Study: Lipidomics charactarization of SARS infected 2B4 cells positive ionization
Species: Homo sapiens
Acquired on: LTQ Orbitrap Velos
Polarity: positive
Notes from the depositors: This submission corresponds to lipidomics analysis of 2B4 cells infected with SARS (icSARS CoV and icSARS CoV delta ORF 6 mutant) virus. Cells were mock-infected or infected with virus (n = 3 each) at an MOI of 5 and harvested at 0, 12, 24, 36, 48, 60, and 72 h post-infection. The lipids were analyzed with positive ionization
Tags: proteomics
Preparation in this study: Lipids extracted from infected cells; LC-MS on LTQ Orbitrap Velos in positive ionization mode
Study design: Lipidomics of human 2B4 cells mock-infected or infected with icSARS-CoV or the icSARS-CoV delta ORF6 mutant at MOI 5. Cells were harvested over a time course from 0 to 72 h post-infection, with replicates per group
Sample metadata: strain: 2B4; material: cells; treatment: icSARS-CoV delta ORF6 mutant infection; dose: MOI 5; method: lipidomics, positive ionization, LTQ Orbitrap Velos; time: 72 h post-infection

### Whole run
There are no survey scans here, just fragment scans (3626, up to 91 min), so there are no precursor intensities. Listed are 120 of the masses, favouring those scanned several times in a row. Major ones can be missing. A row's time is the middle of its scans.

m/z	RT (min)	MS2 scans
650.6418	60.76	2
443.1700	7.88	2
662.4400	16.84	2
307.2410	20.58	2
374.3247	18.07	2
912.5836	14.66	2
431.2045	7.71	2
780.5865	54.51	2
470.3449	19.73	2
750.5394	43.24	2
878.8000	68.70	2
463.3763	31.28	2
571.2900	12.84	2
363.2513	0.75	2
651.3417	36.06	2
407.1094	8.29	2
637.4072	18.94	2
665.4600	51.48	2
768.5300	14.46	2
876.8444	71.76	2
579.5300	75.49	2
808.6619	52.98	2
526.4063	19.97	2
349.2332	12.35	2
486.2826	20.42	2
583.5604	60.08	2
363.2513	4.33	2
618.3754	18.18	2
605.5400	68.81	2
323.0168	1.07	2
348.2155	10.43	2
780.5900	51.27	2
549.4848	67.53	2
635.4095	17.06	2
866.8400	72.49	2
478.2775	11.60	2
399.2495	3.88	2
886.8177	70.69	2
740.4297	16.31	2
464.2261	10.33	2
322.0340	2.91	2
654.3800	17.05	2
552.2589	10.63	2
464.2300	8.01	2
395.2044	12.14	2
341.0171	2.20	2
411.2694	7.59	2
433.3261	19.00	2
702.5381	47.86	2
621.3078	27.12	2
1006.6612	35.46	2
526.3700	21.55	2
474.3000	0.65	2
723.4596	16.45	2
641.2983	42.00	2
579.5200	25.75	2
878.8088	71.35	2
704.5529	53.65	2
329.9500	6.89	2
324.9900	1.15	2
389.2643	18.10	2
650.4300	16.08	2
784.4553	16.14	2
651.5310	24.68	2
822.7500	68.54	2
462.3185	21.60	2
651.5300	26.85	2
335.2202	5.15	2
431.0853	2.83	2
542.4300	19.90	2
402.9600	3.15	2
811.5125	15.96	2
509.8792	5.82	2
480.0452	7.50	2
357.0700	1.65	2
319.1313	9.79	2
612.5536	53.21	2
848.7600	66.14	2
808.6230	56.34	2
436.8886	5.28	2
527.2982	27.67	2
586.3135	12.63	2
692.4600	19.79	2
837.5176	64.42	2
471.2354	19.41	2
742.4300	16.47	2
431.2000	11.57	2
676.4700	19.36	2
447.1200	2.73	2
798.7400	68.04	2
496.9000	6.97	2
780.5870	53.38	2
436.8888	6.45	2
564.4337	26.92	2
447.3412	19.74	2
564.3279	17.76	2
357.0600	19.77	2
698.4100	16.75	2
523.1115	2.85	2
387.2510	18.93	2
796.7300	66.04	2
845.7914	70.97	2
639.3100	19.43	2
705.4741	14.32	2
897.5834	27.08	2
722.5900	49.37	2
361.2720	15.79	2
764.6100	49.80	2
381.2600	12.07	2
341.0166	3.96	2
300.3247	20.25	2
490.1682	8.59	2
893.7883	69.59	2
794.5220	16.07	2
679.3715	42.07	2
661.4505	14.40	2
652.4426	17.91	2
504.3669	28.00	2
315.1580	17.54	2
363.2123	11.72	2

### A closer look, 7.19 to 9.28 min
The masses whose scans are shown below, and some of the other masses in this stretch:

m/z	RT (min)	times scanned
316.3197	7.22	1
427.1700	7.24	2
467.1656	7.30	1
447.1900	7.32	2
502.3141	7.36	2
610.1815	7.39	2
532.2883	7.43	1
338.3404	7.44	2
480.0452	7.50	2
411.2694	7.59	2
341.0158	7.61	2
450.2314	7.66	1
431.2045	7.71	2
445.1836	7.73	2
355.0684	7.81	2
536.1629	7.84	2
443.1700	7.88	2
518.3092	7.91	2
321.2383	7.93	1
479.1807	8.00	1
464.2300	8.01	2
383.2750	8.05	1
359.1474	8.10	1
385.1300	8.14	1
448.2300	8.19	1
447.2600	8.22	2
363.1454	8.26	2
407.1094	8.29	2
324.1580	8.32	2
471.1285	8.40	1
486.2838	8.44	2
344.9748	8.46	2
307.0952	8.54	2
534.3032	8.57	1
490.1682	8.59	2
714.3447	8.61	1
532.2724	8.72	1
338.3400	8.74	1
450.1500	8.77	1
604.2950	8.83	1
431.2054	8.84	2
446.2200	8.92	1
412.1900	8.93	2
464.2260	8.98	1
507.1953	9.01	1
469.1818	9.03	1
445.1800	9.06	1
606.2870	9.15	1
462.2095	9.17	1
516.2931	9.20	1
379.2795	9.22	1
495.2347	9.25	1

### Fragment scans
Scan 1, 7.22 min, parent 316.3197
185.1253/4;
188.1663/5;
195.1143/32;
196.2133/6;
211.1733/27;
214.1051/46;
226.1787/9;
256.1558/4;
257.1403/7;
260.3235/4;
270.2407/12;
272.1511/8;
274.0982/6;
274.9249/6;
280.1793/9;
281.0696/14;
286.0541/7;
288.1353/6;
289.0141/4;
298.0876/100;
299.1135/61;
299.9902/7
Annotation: Tentative composition C19H42NO2+. Much of the strong signal is not assigned to this ion.

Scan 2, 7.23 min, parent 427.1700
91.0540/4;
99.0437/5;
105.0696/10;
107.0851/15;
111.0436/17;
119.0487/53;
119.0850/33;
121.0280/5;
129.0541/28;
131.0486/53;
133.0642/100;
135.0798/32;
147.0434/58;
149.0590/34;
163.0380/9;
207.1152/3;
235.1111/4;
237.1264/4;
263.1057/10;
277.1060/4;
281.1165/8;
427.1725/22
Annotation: Tentative composition C22H28NaO7+. A better scan would help confirm this. Confidence 0.70.
Annotated peaks:
  427.1725 precursor
  281.1165 C18H17O3+
  277.1060 C15H17O5+
  163.0380 C9H7O3+
  149.0590 C9H9O2+
  147.0434 C9H7O2+
  135.0798 C9H11O+
  133.0642 C9H9O+
  131.0486 C9H7O+
  129.0541 C6H9O3+
  121.0280 C7H5O2+
  119.0850 C9H11+
  119.0487 C8H7O+
  111.0436 C6H7O2+
  107.0851 C8H11+
  105.0696 C8H9+
  99.0437 C5H7O2+

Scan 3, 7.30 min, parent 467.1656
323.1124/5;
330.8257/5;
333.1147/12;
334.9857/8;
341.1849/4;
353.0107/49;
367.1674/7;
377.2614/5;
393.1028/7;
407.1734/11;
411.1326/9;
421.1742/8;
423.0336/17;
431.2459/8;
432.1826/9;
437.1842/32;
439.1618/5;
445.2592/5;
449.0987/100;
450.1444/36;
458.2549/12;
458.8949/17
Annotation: Tentative composition C24H28NaO8+. A better scan would help confirm this. Much of the strong signal is not assigned to this ion.

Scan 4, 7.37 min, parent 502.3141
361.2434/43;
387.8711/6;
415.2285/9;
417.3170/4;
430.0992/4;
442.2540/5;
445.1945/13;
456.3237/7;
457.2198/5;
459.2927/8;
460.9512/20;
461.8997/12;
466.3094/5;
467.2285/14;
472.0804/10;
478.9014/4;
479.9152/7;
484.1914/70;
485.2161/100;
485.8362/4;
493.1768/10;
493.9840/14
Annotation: Tentative composition C29H44NO6+. A better scan would help confirm this. Much of the strong signal is not assigned to this ion.

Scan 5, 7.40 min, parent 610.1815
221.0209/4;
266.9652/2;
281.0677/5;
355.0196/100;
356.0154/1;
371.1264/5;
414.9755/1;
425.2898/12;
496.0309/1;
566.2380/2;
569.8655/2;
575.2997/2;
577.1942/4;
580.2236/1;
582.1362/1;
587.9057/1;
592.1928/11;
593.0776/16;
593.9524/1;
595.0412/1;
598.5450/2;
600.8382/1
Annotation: Reads as siloxane background ion. A better scan would help confirm this. Confidence 0.93.

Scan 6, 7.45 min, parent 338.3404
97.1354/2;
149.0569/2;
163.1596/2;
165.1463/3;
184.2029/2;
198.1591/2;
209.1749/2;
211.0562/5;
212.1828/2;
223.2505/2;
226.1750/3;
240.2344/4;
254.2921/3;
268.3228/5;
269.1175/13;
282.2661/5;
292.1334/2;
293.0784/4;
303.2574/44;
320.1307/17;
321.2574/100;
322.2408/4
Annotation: Ion formula C22H44NO+; adduct and structure open. A better scan would help confirm this. Much of the strong signal is not assigned to this ion.

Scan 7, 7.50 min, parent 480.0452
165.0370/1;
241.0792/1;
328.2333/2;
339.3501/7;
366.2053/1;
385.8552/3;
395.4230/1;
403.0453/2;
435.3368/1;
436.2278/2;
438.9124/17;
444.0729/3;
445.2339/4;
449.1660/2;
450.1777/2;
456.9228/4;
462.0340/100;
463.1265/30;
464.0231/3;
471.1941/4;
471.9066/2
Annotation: Reads as inorganic or metal-containing ion. A better scan would help confirm this. Confidence 0.78.

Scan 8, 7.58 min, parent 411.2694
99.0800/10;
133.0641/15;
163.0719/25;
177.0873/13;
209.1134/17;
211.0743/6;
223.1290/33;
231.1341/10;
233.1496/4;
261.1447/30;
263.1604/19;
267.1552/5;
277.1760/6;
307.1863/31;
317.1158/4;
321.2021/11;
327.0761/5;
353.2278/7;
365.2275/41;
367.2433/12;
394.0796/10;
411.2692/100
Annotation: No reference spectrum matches. Candidate ion formulas, none certain: C21H40NaO6+, score 0.11. Mass differences fit C2H6O to 365.2275. Low-mass fragments fit 99.0800 C6H11O+.

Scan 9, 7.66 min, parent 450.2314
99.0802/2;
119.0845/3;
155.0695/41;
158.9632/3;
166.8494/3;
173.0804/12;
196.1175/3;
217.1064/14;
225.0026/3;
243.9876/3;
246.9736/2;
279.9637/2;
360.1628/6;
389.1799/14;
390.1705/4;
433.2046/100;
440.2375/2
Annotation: Likely 1,4,7,14,17,20-hexaoxacyclohexacosane-8,13,21,26-tetrone, O=C1CCCCC(=O)OCCOCCOC(=O)CCCCC(=O)OCCOCCO1 (C20H32O10, [M+NH4]+). Confidence 0.72. Likely class: Carboxylic acids and derivatives.
Annotated peaks:
  433.2046 C20H33O10+
  389.1799 C18H29O9+
  360.1628 C16H26NO8+
  217.1064 C10H17O5+
  173.0804 C8H13O4+
  155.0695 C8H11O3+
Ranked candidates for C20H32O10 [M+NH4]+:
  72% 1,4,7,14,17,20-hexaoxacyclohexacosane-8,13,21,26-tetrone, O=C1CCCCC(=O)OCCOCCOC(=O)CCCCC(=O)OCCOCCO1
  28% not listed

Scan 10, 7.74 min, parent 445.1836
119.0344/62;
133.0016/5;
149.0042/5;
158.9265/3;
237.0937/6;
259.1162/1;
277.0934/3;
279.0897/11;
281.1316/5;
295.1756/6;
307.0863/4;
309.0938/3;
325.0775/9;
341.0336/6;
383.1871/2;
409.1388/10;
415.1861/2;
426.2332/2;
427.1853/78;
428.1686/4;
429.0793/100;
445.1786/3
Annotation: Ion formula C24H29O8+; adduct and structure open. A better scan would help confirm this. Much of the strong signal is not assigned to this ion.

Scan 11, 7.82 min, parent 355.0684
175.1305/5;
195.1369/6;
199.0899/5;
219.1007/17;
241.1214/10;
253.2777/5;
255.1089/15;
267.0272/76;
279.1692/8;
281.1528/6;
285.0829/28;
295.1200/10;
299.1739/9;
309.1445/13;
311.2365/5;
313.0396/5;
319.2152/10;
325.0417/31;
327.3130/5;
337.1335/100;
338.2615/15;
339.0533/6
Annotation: Reads as siloxane background ion. A better scan would help confirm this. Confidence 0.93.

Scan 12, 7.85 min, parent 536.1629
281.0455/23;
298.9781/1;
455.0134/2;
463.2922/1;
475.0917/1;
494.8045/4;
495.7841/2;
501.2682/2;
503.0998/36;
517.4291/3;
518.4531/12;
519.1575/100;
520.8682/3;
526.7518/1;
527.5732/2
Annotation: Reads as siloxane background ion. A better scan would help confirm this. Confidence 0.93.

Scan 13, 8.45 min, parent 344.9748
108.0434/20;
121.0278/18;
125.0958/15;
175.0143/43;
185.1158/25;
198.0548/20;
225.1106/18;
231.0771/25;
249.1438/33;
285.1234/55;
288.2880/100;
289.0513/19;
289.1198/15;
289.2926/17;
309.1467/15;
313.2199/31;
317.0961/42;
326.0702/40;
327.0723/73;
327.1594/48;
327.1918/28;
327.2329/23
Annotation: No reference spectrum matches. Formula: undetermined. Low-mass fragments fit 125.0958 C8H13O+.

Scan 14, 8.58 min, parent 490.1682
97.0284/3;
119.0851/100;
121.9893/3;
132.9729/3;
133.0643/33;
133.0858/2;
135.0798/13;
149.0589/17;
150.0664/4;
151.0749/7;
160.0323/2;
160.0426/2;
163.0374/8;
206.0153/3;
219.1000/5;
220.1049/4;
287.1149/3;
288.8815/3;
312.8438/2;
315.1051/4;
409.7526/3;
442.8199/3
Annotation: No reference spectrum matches. Candidate ion formulas, none certain: C16H34N3O10P2+, score 0.33. Low-mass fragments fit 151.0749 C9H11O2+, 135.0798 C9H11O+, 119.0851 C9H11+.

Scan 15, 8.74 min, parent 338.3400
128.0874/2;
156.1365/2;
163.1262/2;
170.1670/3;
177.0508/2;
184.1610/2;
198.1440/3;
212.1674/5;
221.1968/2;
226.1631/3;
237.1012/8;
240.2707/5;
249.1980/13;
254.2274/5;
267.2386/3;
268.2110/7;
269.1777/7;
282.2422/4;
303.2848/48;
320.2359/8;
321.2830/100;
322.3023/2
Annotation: Ion formula C22H44NO+; adduct and structure open. A better scan would help confirm this. Much of the strong signal is not assigned to this ion.

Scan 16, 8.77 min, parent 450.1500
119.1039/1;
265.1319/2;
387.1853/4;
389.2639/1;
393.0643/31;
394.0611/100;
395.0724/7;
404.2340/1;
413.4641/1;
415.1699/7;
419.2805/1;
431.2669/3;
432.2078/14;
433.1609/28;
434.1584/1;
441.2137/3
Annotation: Tentative composition C19H31O8P2+. The selected precursor is its M+1 isotope peak.

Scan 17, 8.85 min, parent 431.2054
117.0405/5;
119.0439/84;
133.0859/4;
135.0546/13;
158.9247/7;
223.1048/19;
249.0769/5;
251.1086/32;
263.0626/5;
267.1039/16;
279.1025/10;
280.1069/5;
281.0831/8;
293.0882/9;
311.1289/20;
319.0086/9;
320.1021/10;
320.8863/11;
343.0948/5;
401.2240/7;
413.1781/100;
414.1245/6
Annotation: Ion formula C24H31O7+; adduct and structure open. A better scan would help confirm this. Much of the strong signal is not assigned to this ion.

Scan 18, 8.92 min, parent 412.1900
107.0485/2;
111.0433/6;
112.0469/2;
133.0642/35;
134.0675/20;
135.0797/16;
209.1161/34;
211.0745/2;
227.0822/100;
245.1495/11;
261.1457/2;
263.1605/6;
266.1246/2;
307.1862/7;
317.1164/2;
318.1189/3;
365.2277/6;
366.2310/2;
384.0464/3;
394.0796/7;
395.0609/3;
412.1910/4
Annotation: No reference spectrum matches. Formula: undetermined. Low-mass fragments fit 135.0797 C9H11O+, 111.0433 C6H7O2+.

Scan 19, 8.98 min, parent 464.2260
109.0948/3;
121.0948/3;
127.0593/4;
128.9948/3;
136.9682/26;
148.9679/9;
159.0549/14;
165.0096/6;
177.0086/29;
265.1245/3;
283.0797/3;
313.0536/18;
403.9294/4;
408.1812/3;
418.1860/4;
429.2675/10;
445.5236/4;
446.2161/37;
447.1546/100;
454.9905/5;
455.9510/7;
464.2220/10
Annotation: Tentative composition C24H34NO8+. A better scan would help confirm this. Much of the strong signal is not assigned to this ion.

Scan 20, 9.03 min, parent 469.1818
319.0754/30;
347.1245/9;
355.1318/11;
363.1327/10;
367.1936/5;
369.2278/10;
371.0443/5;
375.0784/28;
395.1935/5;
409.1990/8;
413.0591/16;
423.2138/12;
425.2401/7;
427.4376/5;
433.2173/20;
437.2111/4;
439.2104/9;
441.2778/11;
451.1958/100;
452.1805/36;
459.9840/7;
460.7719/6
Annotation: Tentative composition C24H30NaO8+. A better scan would help confirm this. Much of the strong signal is not assigned to this ion.

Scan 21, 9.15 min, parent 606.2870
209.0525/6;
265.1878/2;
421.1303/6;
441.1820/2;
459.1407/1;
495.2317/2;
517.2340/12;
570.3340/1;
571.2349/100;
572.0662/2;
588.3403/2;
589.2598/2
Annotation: Tentative composition C31H44NO11+. A better scan would help confirm this. Much of the strong signal is not assigned to this ion.

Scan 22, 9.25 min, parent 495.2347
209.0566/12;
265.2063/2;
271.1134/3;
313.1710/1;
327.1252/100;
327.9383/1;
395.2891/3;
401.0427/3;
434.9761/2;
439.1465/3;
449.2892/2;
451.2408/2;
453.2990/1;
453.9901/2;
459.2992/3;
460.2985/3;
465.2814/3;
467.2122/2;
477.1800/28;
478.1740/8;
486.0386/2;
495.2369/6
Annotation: Ion formula C29H35O7+; adduct and structure open. A better scan would help confirm this.

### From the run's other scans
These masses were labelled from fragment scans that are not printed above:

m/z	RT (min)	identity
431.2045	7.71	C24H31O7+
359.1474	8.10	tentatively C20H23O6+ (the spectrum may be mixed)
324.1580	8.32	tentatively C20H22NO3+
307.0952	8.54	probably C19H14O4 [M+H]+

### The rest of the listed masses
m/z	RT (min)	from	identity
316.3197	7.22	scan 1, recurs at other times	tentatively C19H42NO2+ (the spectrum may be mixed) (perhaps background, or a peak's tail)
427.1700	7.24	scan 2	tentatively C22H28NaO7+
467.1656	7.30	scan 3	tentatively C24H28NaO8+ (the spectrum may be mixed)
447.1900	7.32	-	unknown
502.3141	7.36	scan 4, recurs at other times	tentatively C29H44NO6+ (the spectrum may be mixed) (perhaps background, or a peak's tail)
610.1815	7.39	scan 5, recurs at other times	probably a siloxane background ion (perhaps background, or a peak's tail)
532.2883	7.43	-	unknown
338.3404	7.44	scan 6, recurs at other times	probably C22H44NO+ (the spectrum may be mixed) (perhaps background, or a peak's tail)
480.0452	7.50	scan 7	probably an inorganic or metal-containing ion
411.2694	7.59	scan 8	unknown
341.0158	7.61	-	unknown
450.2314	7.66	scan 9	likely 1,4,7,14,17,20-hexaoxacyclohexacosane-8,13,21,26-tetrone, C20H32O10 [M+NH4]+, usually a lab contaminant
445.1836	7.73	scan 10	probably C24H29O8+ (the spectrum may be mixed)
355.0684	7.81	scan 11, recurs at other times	probably a siloxane background ion (perhaps background, or a peak's tail)
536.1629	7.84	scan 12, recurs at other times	probably a siloxane background ion (perhaps background, or a peak's tail)
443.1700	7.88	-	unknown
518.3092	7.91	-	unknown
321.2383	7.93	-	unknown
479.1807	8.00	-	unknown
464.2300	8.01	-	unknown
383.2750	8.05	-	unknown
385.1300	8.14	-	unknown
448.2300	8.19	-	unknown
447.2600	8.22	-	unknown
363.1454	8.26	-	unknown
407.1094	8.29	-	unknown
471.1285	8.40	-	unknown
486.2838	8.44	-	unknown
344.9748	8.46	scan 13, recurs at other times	unknown (perhaps background, or a peak's tail)
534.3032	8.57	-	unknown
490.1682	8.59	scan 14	unknown
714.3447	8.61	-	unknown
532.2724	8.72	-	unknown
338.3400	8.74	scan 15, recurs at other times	probably C22H44NO+ (the spectrum may be mixed) (perhaps background, or a peak's tail)
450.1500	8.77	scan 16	perhaps an isotope peak of C19H31O8P2+
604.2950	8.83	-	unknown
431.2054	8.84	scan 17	probably C24H31O7+ (the spectrum may be mixed)
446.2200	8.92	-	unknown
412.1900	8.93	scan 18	unknown
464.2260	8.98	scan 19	tentatively C24H34NO8+ (the spectrum may be mixed)
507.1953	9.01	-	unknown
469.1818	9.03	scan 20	tentatively C24H30NaO8+ (the spectrum may be mixed)
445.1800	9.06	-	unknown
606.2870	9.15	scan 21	tentatively C31H44NO11+ (the spectrum may be mixed)
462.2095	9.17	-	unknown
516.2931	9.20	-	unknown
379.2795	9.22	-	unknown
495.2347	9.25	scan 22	probably C29H35O7+